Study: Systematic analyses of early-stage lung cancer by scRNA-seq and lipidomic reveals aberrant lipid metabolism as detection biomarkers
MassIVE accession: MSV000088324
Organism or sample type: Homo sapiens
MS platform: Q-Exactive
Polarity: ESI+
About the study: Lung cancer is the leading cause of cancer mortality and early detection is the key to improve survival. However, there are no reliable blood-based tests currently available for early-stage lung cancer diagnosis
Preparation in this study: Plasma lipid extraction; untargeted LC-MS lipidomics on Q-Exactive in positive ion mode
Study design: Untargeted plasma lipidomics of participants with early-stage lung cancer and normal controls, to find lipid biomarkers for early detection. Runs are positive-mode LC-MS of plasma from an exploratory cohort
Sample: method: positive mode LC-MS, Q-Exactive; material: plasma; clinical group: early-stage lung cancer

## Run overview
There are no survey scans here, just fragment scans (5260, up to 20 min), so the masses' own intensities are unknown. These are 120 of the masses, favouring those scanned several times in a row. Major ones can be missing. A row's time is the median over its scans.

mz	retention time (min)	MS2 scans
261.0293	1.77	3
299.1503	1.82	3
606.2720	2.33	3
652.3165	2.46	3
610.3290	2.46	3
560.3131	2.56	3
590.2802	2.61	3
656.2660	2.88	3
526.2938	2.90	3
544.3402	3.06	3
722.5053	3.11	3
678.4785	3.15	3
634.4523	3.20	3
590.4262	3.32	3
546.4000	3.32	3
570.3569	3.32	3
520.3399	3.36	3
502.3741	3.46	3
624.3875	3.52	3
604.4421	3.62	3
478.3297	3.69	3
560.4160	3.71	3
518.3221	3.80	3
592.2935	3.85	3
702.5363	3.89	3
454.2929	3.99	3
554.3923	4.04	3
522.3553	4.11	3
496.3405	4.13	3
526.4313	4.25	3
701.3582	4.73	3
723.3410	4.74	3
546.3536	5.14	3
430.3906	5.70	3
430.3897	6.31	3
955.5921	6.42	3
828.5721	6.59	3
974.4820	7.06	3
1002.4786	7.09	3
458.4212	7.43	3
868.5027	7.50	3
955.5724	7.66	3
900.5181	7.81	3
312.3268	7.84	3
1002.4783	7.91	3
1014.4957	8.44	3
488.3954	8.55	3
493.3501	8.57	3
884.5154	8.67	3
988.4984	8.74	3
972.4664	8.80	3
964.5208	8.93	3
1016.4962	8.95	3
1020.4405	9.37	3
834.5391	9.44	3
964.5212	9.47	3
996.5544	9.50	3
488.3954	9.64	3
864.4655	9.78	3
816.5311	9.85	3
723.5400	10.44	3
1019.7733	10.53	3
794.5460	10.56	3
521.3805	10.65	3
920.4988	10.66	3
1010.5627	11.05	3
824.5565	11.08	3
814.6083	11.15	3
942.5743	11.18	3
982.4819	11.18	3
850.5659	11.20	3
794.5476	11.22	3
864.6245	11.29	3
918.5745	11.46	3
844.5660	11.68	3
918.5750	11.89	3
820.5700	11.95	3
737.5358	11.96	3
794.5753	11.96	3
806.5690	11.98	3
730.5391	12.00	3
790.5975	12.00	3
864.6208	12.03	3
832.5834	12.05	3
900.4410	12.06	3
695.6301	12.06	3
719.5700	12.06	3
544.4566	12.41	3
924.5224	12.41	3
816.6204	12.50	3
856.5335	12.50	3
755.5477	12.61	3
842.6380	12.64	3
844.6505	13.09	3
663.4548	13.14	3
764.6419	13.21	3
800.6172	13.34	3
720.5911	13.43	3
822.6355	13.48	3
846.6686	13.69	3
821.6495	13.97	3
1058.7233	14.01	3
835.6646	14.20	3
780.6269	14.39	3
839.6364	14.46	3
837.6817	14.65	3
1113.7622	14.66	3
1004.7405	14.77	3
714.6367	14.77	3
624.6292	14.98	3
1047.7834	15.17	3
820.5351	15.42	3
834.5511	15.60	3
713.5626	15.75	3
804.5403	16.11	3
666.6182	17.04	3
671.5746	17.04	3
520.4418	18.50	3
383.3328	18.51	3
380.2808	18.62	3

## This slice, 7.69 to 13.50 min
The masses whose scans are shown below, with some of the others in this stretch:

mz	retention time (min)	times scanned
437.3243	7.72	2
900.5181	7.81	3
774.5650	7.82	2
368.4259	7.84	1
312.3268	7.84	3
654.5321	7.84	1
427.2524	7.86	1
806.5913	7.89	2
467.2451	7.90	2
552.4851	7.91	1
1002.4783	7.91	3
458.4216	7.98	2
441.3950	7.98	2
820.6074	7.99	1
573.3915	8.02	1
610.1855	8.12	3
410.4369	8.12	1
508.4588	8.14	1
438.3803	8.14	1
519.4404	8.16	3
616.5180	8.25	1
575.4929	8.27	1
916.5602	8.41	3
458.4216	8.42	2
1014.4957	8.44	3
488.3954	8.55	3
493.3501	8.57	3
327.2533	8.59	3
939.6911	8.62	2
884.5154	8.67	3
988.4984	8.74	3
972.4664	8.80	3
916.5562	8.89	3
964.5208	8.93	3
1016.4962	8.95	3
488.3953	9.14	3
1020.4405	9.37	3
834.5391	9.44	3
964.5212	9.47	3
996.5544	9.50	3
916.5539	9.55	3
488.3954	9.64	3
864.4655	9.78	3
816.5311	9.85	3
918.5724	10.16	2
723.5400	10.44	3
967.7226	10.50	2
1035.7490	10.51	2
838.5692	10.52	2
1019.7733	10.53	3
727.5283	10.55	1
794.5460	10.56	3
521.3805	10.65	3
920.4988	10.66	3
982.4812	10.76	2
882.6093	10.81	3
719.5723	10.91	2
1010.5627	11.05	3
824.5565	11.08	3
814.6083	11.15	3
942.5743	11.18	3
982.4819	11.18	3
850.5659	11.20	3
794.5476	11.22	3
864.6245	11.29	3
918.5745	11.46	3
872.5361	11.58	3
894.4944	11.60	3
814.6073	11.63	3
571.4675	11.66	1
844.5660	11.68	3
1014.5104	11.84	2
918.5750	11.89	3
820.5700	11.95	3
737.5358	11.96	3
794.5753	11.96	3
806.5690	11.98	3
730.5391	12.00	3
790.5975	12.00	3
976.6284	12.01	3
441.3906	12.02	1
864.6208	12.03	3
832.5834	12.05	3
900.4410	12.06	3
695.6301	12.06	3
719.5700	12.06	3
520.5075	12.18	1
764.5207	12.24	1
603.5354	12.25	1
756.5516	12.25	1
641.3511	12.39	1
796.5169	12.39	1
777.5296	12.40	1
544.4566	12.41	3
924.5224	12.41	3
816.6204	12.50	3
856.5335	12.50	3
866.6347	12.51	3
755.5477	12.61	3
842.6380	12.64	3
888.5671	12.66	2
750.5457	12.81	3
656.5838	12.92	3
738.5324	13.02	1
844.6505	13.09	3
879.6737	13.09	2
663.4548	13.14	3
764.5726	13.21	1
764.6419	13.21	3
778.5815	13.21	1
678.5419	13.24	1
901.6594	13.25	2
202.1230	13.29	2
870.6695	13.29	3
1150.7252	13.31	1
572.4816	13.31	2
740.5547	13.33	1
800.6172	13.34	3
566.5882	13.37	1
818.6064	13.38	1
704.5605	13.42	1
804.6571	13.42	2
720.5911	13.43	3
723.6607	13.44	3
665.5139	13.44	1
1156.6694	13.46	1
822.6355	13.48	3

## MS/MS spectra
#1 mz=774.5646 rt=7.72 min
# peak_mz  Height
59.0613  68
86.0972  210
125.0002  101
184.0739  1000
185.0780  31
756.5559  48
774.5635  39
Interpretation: Ion C42H81NO9P+, likely [M+H]+ of C42H80NO9P; structure open.
Annotated peaks:
- 86.0972 C5H12N+
- 125.0002 C2H6O4P+
- 756.5559 C42H79NO8P+ (H2O lost)
- 774.5635 C42H81NO9P+ (precursor)

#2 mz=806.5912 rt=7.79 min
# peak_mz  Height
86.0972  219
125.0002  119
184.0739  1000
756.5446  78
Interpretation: Tentatively the lipid PC 35:1;O2 (C43H84NO10P, [M+H]+).
Annotated peaks:
- 86.0972 C5H12N+
- 125.0002 C2H6O4P+

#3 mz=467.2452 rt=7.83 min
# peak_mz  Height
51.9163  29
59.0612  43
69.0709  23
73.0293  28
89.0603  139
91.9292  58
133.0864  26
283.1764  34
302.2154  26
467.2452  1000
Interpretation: By mass alone: 89.0603 C4H9O2+, 73.0293 C3H5O2+, 69.0709 C5H9+, 59.0612 C2H7N2+. Possible markers: 89.0603 (polyethylene glycol unit).

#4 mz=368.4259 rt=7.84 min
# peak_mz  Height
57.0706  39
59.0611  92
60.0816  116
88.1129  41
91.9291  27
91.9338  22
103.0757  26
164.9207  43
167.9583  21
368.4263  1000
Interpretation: Ion C25H54N+, likely [M]+ of C25H54N; structure open.

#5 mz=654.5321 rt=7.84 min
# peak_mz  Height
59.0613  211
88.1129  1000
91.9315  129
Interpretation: By mass alone: 88.1129 C5H14N+, 59.0613 C2H7N2+.

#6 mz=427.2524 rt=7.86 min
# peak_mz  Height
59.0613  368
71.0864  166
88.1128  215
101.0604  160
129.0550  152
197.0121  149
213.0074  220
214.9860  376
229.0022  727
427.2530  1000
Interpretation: By mass alone: 88.1128 C5H14N+, 71.0864 C5H11+, 59.0613 C2H7N2+.

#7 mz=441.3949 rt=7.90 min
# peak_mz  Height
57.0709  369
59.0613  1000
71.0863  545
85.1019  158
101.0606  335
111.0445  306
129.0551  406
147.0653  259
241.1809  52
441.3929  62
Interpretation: Ion C27H53O4+, likely [M+H]+ of C27H52O4; structure open. Class: Fatty Acyls.
Annotated peaks:
- 57.0709 C4H9+
- 71.0863 C5H11+
- 85.1019 C6H13+
- 101.0606 C5H9O2+
- 111.0445 C6H7O2+
- 129.0551 C6H9O3+
- 147.0653 C6H11O4+
- 241.1809 C14H25O3+
- 441.3929 C27H53O4+ (precursor)
Structure candidates for C27H52O4 [M+H]+, most likely first:
- CCCCCCCCCCCCCOC(=O)CCCCC(=O)OCCCCCCCC (in silico), p=0.14
- other, p=0.86

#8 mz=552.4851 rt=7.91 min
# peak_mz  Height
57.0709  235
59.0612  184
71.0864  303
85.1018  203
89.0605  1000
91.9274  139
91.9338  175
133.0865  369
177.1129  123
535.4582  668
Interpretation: Tentatively CCCCCCCCCCCCCCCCCCOCCOCCOCCOCCOCCOCCO or a related isomer (C30H62O7, [M+NH4]+).
Annotated peaks:
- 57.0709 C4H9+
- 71.0864 C5H11+
- 85.1018 C6H13+
- 535.4582 C30H63O7+ (NH3 lost)

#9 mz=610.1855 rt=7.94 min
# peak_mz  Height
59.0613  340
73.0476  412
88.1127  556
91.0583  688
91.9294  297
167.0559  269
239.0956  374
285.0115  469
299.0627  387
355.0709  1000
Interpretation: Likely siloxane background ion.

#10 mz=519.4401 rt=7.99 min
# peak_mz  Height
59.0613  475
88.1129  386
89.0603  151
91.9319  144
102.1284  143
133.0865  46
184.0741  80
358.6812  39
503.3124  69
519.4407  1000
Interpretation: Ion formula C31H60NaO4+; adduct and structure open. Another ion of the same compound would help confirm this.

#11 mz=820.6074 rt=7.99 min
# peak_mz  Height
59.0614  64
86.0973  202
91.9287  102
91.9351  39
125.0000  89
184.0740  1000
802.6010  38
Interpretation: By mass alone: 86.0973 C5H12N+, 59.0614 C2H7N2+.

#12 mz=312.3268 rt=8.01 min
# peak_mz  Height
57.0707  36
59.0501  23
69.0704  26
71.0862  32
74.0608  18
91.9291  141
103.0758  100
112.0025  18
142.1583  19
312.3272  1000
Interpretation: Best ion formula, uncertain: C20H42NO+. A better scan would help confirm this.

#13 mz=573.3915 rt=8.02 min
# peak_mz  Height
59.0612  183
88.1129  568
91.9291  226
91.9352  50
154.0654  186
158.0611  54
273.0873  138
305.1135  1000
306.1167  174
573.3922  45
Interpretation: Tentative formulas, best first: C33H53N2O6+ 0.12. By mass alone: 88.1129 C5H14N+, 59.0612 C2H7N2+.

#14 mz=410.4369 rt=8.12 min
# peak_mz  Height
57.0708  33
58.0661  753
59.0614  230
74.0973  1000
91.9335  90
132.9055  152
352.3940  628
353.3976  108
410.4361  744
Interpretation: Tentative formulas, best first: C27H56NO+ 0.83. Top candidate: [M+H]+ of C27H55NO. Assuming C27H56NO+: fragment formulas: 352.3940 C24H50N+, 74.0973 C4H12N+, 58.0661 C3H8N+.

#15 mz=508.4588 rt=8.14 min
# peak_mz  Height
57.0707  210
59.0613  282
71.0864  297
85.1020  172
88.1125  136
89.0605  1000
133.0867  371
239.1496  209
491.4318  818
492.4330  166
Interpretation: Ion C28H62NO6+, likely [M+NH4]+ of C28H58O6; structure open. Class: Organooxygen compounds.
Annotated peaks:
- 57.0707 C4H9+
- 71.0864 C5H11+
- 85.1020 C6H13+
- 239.1496 C10H23O6+
- 491.4318 C28H59O6+ (NH3 lost)
Structure candidates for C28H58O6 [M+NH4]+, most likely first:
- 2-[2-[2-[2-(2-octadecoxyethoxy)ethoxy]ethoxy]ethoxy]ethanol, CCCCCCCCCCCCCCCCCCOCCOCCOCCOCCOCCO, p=0.49
- other, p=0.51

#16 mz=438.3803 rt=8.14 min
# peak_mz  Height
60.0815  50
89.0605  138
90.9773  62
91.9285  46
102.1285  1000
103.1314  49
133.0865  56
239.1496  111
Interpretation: Best ion formula, uncertain: C23H52NO6+. Class: Organooxygen compounds.
Annotated peaks:
- 239.1496 C10H23O6+

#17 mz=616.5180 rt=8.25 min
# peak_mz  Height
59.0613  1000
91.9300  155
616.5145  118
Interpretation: Best ion formula, uncertain: C36H66N5O3+. Another ion of the same compound would help confirm this.
Annotated peaks:
- 59.0613 C2H7N2+
- 616.5145 C36H66N5O3+ (precursor)

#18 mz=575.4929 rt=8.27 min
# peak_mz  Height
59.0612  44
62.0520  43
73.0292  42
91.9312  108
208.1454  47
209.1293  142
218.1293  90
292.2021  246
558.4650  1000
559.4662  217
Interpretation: Ion C34H63N4O3+, likely [M+NH4]+ of C34H59N3O3; structure open.
Annotated peaks:
- 59.0612 C2H7N2+
- 73.0292 C3H5O2+
- 208.1454 C11H18N3O+
- 209.1293 C11H17N2O2+
- 218.1293 C12H16N3O+
- 292.2021 C16H26N3O2+
- 558.4650 C34H60N3O3+ (NH3 lost)
Structure candidates for C34H59N3O3 [M+NH4]+, most likely first:
- CCCCCCCCCCCCCCCCCC(=O)Nc1cc(NC(=O)C(C)(C)C)cc(NC(=O)C(C)(C)C)c1 (in silico), p=0.17
- other, p=0.83

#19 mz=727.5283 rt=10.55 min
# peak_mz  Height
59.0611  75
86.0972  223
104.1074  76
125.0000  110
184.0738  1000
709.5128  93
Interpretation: By mass alone: 104.1074 C5H14NO+, 86.0972 C5H12N+, 59.0611 C2H7N2+.

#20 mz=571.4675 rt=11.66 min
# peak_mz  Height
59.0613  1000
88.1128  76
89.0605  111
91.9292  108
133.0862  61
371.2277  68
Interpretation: Ion formula C32H63N2O6+; adduct and structure open. Another ion of the same compound would help confirm this.
Annotated peaks:
- 59.0613 C2H7N2+
- 88.1128 C5H14N+

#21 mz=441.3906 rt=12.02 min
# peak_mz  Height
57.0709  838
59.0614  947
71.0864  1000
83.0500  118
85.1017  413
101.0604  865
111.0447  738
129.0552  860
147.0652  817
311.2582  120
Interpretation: Ion C27H53O4+, likely [M+H]+ of C27H52O4; structure open. Class: Fatty Acyls.
Annotated peaks:
- 57.0709 C4H9+
- 71.0864 C5H11+
- 83.0500 C5H7O+
- 85.1017 C6H13+
- 101.0604 C5H9O2+
- 111.0447 C6H7O2+
- 129.0552 C6H9O3+
- 147.0652 C6H11O4+
- 311.2582 C19H35O3+
Structure candidates for C27H52O4 [M+H]+, most likely first:
- CCCCCCCCCCCCCOC(=O)CCCCC(=O)OCCCCCCCC (in silico), p=0.14
- other, p=0.86

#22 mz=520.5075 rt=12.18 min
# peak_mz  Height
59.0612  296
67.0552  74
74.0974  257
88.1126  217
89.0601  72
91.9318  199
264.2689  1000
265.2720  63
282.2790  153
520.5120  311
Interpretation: The fragments point to ceramide: Cer 18:1;O2/16:0, C34H67NO3, [M+H-H2O]+. Double-bond positions are not determined.
Annotated peaks:
- 67.0552 C5H7+
- 74.0974 C4H12N+
- 88.1126 C5H14N+
- 264.2689 C18H34N+
- 282.2790 C18H36NO+
- 520.5120 C34H66NO2+ (precursor)

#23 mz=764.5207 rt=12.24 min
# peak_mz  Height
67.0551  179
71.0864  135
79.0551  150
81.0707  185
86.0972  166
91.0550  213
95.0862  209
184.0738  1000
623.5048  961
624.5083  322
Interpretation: Ion formula C43H75NO8P+; adduct and structure open. Class: Glycerophospholipids.
Annotated peaks:
- 67.0551 C5H7+
- 71.0864 C5H11+
- 79.0551 C6H7+
- 81.0707 C6H9+
- 86.0972 C5H12N+
- 91.0550 C7H7+
- 95.0862 C7H11+

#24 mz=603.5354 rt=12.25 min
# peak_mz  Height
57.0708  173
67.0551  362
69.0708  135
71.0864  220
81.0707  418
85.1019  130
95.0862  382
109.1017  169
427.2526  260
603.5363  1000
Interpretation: Ion C39H71O4+, likely [M+H-H2O]+ of C39H72O5; structure open.
Annotated peaks:
- 57.0708 C4H9+
- 67.0551 C5H7+
- 69.0708 C5H9+
- 71.0864 C5H11+
- 81.0707 C6H9+
- 85.1019 C6H13+
- 95.0862 C7H11+
- 109.1017 C8H13+
- 603.5363 C39H71O4+ (precursor)

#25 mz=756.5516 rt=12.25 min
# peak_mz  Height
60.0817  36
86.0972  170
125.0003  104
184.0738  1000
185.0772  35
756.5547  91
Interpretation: phosphatidylcholine; PC 34:3; C42H78NO8P; [M+H]+.
Annotated peaks:
- 86.0972 C5H12N+
- 125.0003 C2H6O4P+
- 756.5547 C42H79NO8P+ (precursor)

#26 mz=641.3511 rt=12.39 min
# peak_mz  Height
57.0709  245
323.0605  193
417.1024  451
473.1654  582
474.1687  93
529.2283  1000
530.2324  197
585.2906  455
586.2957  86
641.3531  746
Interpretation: Losses from the precursor: C4H8 to 585.2906. By mass alone: 57.0709 C4H9+.

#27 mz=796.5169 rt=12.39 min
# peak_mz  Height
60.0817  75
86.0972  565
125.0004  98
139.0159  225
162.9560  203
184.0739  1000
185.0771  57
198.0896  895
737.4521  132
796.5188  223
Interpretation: By mass alone: 86.0972 C5H12N+, 60.0817 C3H10N+.

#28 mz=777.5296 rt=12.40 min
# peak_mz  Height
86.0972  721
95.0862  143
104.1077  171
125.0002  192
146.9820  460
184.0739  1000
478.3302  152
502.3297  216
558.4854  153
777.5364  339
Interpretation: By mass alone: 104.1077 C5H14NO+, 95.0862 C7H11+, 86.0972 C5H12N+. Possible markers: 104.1077 (choline).

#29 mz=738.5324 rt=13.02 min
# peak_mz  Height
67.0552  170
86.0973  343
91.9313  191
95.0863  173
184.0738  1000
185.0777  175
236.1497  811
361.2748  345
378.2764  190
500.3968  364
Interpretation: [M+H]+ of DGTS 35:8, C45H71NO7 (rule-based lipid annotation). Sum composition; the individual chains are not resolved.
Annotated peaks:
- 67.0552 C5H7+
- 95.0863 C7H11+
- 236.1497 C10H22NO5+
- 361.2748 C23H37O3+
- 500.3968 C28H54NO6+

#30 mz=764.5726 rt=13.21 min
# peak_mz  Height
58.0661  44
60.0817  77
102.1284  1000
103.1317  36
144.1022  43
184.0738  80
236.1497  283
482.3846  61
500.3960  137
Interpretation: By mass alone: 102.1284 C6H16N+, 60.0817 C3H10N+.

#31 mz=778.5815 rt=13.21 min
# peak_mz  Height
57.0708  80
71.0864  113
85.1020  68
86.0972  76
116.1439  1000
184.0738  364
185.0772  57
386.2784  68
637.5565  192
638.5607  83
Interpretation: Best ion formula, uncertain: C45H81NO7P+. A better scan would help confirm this.
Annotated peaks:
- 57.0708 C4H9+
- 71.0864 C5H11+
- 85.1020 C6H13+
- 86.0972 C5H12N+
- 116.1439 C7H18N+

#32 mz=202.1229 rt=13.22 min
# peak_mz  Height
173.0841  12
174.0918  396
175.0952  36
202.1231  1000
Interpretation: [M+H]+ of C13H15NO; best candidate, uncertain: 6-ethoxy-2,4-dimethylquinoline, CCOc1ccc2nc(C)cc(C)c2c1.
Annotated peaks:
- 174.0918 C11H12NO+ (C2H4 lost)
- 202.1231 C13H16NO+ (precursor)
Structure candidates for C13H15NO [M+H]+, most likely first:
- 6-ethoxy-2,4-dimethylquinoline, CCOc1ccc2nc(C)cc(C)c2c1, p=0.66
- other, p=0.34

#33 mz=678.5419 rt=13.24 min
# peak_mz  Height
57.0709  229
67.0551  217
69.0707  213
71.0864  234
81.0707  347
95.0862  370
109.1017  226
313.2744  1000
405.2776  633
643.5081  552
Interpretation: Tentative formulas, best first: C44H72NO4+ 0.11. Losses from the precursor: H2O + NH3 to 643.5081. By mass alone: 109.1017 C8H13+, 95.0862 C7H11+, 81.0707 C6H9+, 71.0864 C5H11+, 69.0707 C5H9+, 67.0551 C5H7+, 57.0709 C4H9+.

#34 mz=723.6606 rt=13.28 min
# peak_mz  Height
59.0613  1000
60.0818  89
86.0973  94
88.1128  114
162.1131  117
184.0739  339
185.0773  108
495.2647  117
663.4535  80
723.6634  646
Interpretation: By mass alone: 88.1128 C5H14N+, 86.0973 C5H12N+, 60.0818 C3H10N+, 59.0613 C2H7N2+.

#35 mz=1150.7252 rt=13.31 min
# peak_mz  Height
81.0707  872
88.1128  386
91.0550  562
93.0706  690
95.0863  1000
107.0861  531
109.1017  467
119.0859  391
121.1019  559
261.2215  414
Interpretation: By mass alone: 121.1019 C9H13+, 119.0859 C9H11+, 109.1017 C8H13+, 107.0861 C8H11+, 95.0863 C7H11+, 93.0706 C7H9+, 91.0550 C7H7+, 88.1128 C5H14N+, 81.0707 C6H9+. Possible markers: 91.0550 (benzyl or tropylium).

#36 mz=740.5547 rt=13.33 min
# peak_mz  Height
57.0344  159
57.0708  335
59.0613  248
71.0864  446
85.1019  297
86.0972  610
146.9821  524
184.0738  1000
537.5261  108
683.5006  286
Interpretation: Best ion formula, uncertain: C40H80NNaO7P+. Another ion of the same compound would help confirm this.
Annotated peaks:
- 57.0344 C3H5O+
- 57.0708 C4H9+
- 71.0864 C5H11+
- 85.1019 C6H13+
- 86.0972 C5H12N+
- 146.9821 C2H5NaO4P+
- 537.5261 C35H69O3+
- 683.5006 C37H73NaO7P+ (C3H7N lost)

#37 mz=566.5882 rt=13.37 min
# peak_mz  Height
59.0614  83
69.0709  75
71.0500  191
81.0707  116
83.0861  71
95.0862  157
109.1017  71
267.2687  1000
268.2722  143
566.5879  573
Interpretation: Tentative formulas, best first: C37H76NO2+ 0.66. Top candidate: [M+H]+ of C37H75NO2. Assuming C37H76NO2+: fragments: 267.2687 C18H35O+, 109.1017 C8H13+, 95.0862 C7H11+, 83.0861 C6H11+, 81.0707 C6H9+, 71.0500 C4H7O+, 69.0709 C5H9+.

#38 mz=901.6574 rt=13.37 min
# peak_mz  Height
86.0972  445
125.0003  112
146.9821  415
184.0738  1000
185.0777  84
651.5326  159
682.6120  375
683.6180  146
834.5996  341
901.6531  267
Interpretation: By mass alone: 86.0972 C5H12N+.

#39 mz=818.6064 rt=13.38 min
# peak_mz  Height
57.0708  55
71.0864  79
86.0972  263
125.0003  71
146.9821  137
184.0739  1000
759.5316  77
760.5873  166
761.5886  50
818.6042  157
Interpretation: Ion C48H85NO7P+, likely [M+H]+ of C48H84NO7P; structure open.
Annotated peaks:
- 57.0708 C4H9+
- 71.0864 C5H11+
- 86.0972 C5H12N+
- 125.0003 C2H6O4P+
- 759.5316 C45H76O7P+ (C3H9N lost)
- 818.6042 C48H85NO7P+ (precursor)

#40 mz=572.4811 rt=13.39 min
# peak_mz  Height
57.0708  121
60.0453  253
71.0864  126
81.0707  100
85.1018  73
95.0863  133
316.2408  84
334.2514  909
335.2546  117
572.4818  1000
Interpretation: Tentative formulas, best first: C33H67NO4P+ 0.20. By mass alone: 95.0863 C7H11+, 85.1018 C6H13+, 81.0707 C6H9+, 71.0864 C5H11+, 60.0453 C2H6NO+, 57.0708 C4H9+.

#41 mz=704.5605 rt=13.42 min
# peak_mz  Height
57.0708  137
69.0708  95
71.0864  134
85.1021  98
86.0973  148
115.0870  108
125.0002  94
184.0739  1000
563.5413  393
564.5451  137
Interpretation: Best ion formula, uncertain: C39H79NO7P+.
Annotated peaks:
- 57.0708 C4H9+
- 69.0708 C5H9+
- 71.0864 C5H11+
- 85.1021 C6H13+
- 86.0973 C5H12N+
- 125.0002 C2H6O4P+
- 563.5413 C37H71O3+

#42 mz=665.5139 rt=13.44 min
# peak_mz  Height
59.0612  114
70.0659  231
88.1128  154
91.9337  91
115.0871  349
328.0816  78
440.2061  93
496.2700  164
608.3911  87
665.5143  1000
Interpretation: By mass alone: 115.0871 C5H11N2O+, 88.1128 C5H14N+, 70.0659 C4H8N+, 59.0612 C2H7N2+. Possible markers: 70.0659 (proline immonium).

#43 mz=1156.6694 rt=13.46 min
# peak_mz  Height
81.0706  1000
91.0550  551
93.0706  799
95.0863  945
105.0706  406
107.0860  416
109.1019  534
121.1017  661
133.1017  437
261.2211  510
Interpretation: By mass alone: 133.1017 C10H13+, 121.1017 C9H13+, 109.1019 C8H13+, 107.0860 C8H11+, 105.0706 C8H9+, 95.0863 C7H11+, 93.0706 C7H9+, 91.0550 C7H7+, 81.0706 C6H9+. Possible markers: 91.0550 (benzyl or tropylium).

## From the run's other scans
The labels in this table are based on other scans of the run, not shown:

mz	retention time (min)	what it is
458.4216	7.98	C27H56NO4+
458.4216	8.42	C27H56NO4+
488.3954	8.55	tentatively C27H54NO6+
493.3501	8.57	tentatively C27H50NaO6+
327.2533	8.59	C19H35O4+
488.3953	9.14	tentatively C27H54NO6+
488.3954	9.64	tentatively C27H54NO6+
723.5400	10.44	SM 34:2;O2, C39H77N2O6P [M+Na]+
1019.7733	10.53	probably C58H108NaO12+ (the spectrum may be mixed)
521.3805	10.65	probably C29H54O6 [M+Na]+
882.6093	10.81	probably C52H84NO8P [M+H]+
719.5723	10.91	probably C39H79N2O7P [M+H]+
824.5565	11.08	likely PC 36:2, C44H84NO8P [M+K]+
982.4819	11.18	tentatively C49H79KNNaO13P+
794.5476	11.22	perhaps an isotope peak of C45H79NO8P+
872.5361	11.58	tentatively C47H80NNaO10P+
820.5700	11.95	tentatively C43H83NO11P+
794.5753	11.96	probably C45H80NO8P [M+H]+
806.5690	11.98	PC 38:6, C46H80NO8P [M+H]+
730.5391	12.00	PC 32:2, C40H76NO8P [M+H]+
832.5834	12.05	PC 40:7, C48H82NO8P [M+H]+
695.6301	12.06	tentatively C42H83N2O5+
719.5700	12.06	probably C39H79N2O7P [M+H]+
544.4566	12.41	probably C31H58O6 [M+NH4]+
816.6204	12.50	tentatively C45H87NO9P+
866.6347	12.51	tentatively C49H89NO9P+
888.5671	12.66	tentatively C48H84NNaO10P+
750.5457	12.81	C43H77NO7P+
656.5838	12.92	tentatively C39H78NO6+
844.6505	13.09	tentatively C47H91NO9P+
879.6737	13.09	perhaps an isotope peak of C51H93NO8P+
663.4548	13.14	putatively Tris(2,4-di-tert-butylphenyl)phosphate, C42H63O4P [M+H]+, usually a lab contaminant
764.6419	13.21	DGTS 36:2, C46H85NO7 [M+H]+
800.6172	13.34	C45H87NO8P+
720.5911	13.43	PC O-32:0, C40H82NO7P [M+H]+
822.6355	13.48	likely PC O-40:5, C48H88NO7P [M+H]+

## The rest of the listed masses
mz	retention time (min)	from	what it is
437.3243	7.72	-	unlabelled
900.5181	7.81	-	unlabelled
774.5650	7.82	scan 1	probably C42H80NO9P [M+H]+
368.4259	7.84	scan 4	probably C25H54N [M]+
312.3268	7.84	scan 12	tentatively C20H42NO+
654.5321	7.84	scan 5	unlabelled
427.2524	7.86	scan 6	unlabelled
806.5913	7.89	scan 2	tentatively PC 35:1;O2, C43H84NO10P [M+H]+
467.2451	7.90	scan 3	unlabelled
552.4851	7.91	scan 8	tentatively CCCCCCCCCCCCCCCCCCOCCOCCOCCOCCOCCOCCO or an isomer, C30H62O7 [M+NH4]+, usually a lab contaminant
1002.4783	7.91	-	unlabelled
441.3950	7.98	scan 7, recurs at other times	probably C27H52O4 [M+H]+ (perhaps background, or a peak's tail)
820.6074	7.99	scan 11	unlabelled
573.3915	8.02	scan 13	unlabelled
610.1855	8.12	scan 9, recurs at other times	probably a siloxane background ion (perhaps background, or a peak's tail)
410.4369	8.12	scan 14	unlabelled
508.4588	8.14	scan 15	probably C28H58O6 [M+NH4]+
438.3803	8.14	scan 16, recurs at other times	tentatively C23H52NO6+ (perhaps background, or a peak's tail)
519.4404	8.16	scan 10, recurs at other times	probably C31H60NaO4+ (perhaps background, or a peak's tail)
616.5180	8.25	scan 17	tentatively C36H66N5O3+
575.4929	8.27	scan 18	probably C34H59N3O3 [M+NH4]+
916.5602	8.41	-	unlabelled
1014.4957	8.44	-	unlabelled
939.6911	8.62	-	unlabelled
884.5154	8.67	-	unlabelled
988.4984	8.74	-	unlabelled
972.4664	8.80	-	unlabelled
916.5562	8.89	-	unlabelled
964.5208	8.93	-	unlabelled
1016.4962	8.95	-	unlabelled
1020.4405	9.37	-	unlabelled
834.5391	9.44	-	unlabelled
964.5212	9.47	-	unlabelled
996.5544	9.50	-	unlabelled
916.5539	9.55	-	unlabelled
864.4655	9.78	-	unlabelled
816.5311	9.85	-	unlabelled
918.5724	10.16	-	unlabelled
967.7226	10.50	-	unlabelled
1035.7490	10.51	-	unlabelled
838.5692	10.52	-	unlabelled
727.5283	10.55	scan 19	unlabelled
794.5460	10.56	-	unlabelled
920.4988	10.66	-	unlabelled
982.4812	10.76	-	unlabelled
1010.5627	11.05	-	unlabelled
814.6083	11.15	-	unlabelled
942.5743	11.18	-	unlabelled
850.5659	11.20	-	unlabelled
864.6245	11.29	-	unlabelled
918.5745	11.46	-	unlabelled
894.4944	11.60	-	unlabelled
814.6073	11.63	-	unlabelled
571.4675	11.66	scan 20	probably C32H63N2O6+
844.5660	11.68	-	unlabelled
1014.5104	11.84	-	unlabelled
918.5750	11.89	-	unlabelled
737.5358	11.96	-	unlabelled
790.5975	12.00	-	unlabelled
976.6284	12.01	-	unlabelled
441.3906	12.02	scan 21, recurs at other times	probably C27H52O4 [M+H]+ (perhaps background, or a peak's tail)
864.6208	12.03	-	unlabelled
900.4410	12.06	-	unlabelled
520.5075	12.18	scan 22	Cer 18:1;O2/16:0, C34H67NO3 [M+H-H2O]+
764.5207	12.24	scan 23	C43H75NO8P+
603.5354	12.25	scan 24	probably C39H72O5 [M+H-H2O]+
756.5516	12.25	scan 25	PC 34:3, C42H78NO8P [M+H]+
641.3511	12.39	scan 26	unlabelled
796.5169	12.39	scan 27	unlabelled
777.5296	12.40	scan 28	unlabelled
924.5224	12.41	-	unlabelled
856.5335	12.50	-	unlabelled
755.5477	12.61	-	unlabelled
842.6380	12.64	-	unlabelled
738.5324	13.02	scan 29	DGTS 35:8, C45H71NO7 [M+H]+
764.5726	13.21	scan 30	unlabelled
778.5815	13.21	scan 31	tentatively C45H81NO7P+
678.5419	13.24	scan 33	unlabelled
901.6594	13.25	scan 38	unlabelled
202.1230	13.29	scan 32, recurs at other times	tentatively 6-ethoxy-2,4-dimethylquinoline, C13H15NO [M+H]+ (perhaps background, or a peak's tail)
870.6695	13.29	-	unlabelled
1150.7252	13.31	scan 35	unlabelled
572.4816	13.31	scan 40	unlabelled
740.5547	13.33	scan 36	tentatively C40H80NNaO7P+
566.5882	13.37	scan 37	unlabelled
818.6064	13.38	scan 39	probably C48H84NO7P [M+H]+
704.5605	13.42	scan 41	tentatively C39H79NO7P+
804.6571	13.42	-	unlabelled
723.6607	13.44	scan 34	unlabelled
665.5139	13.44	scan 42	unlabelled
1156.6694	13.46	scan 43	unlabelled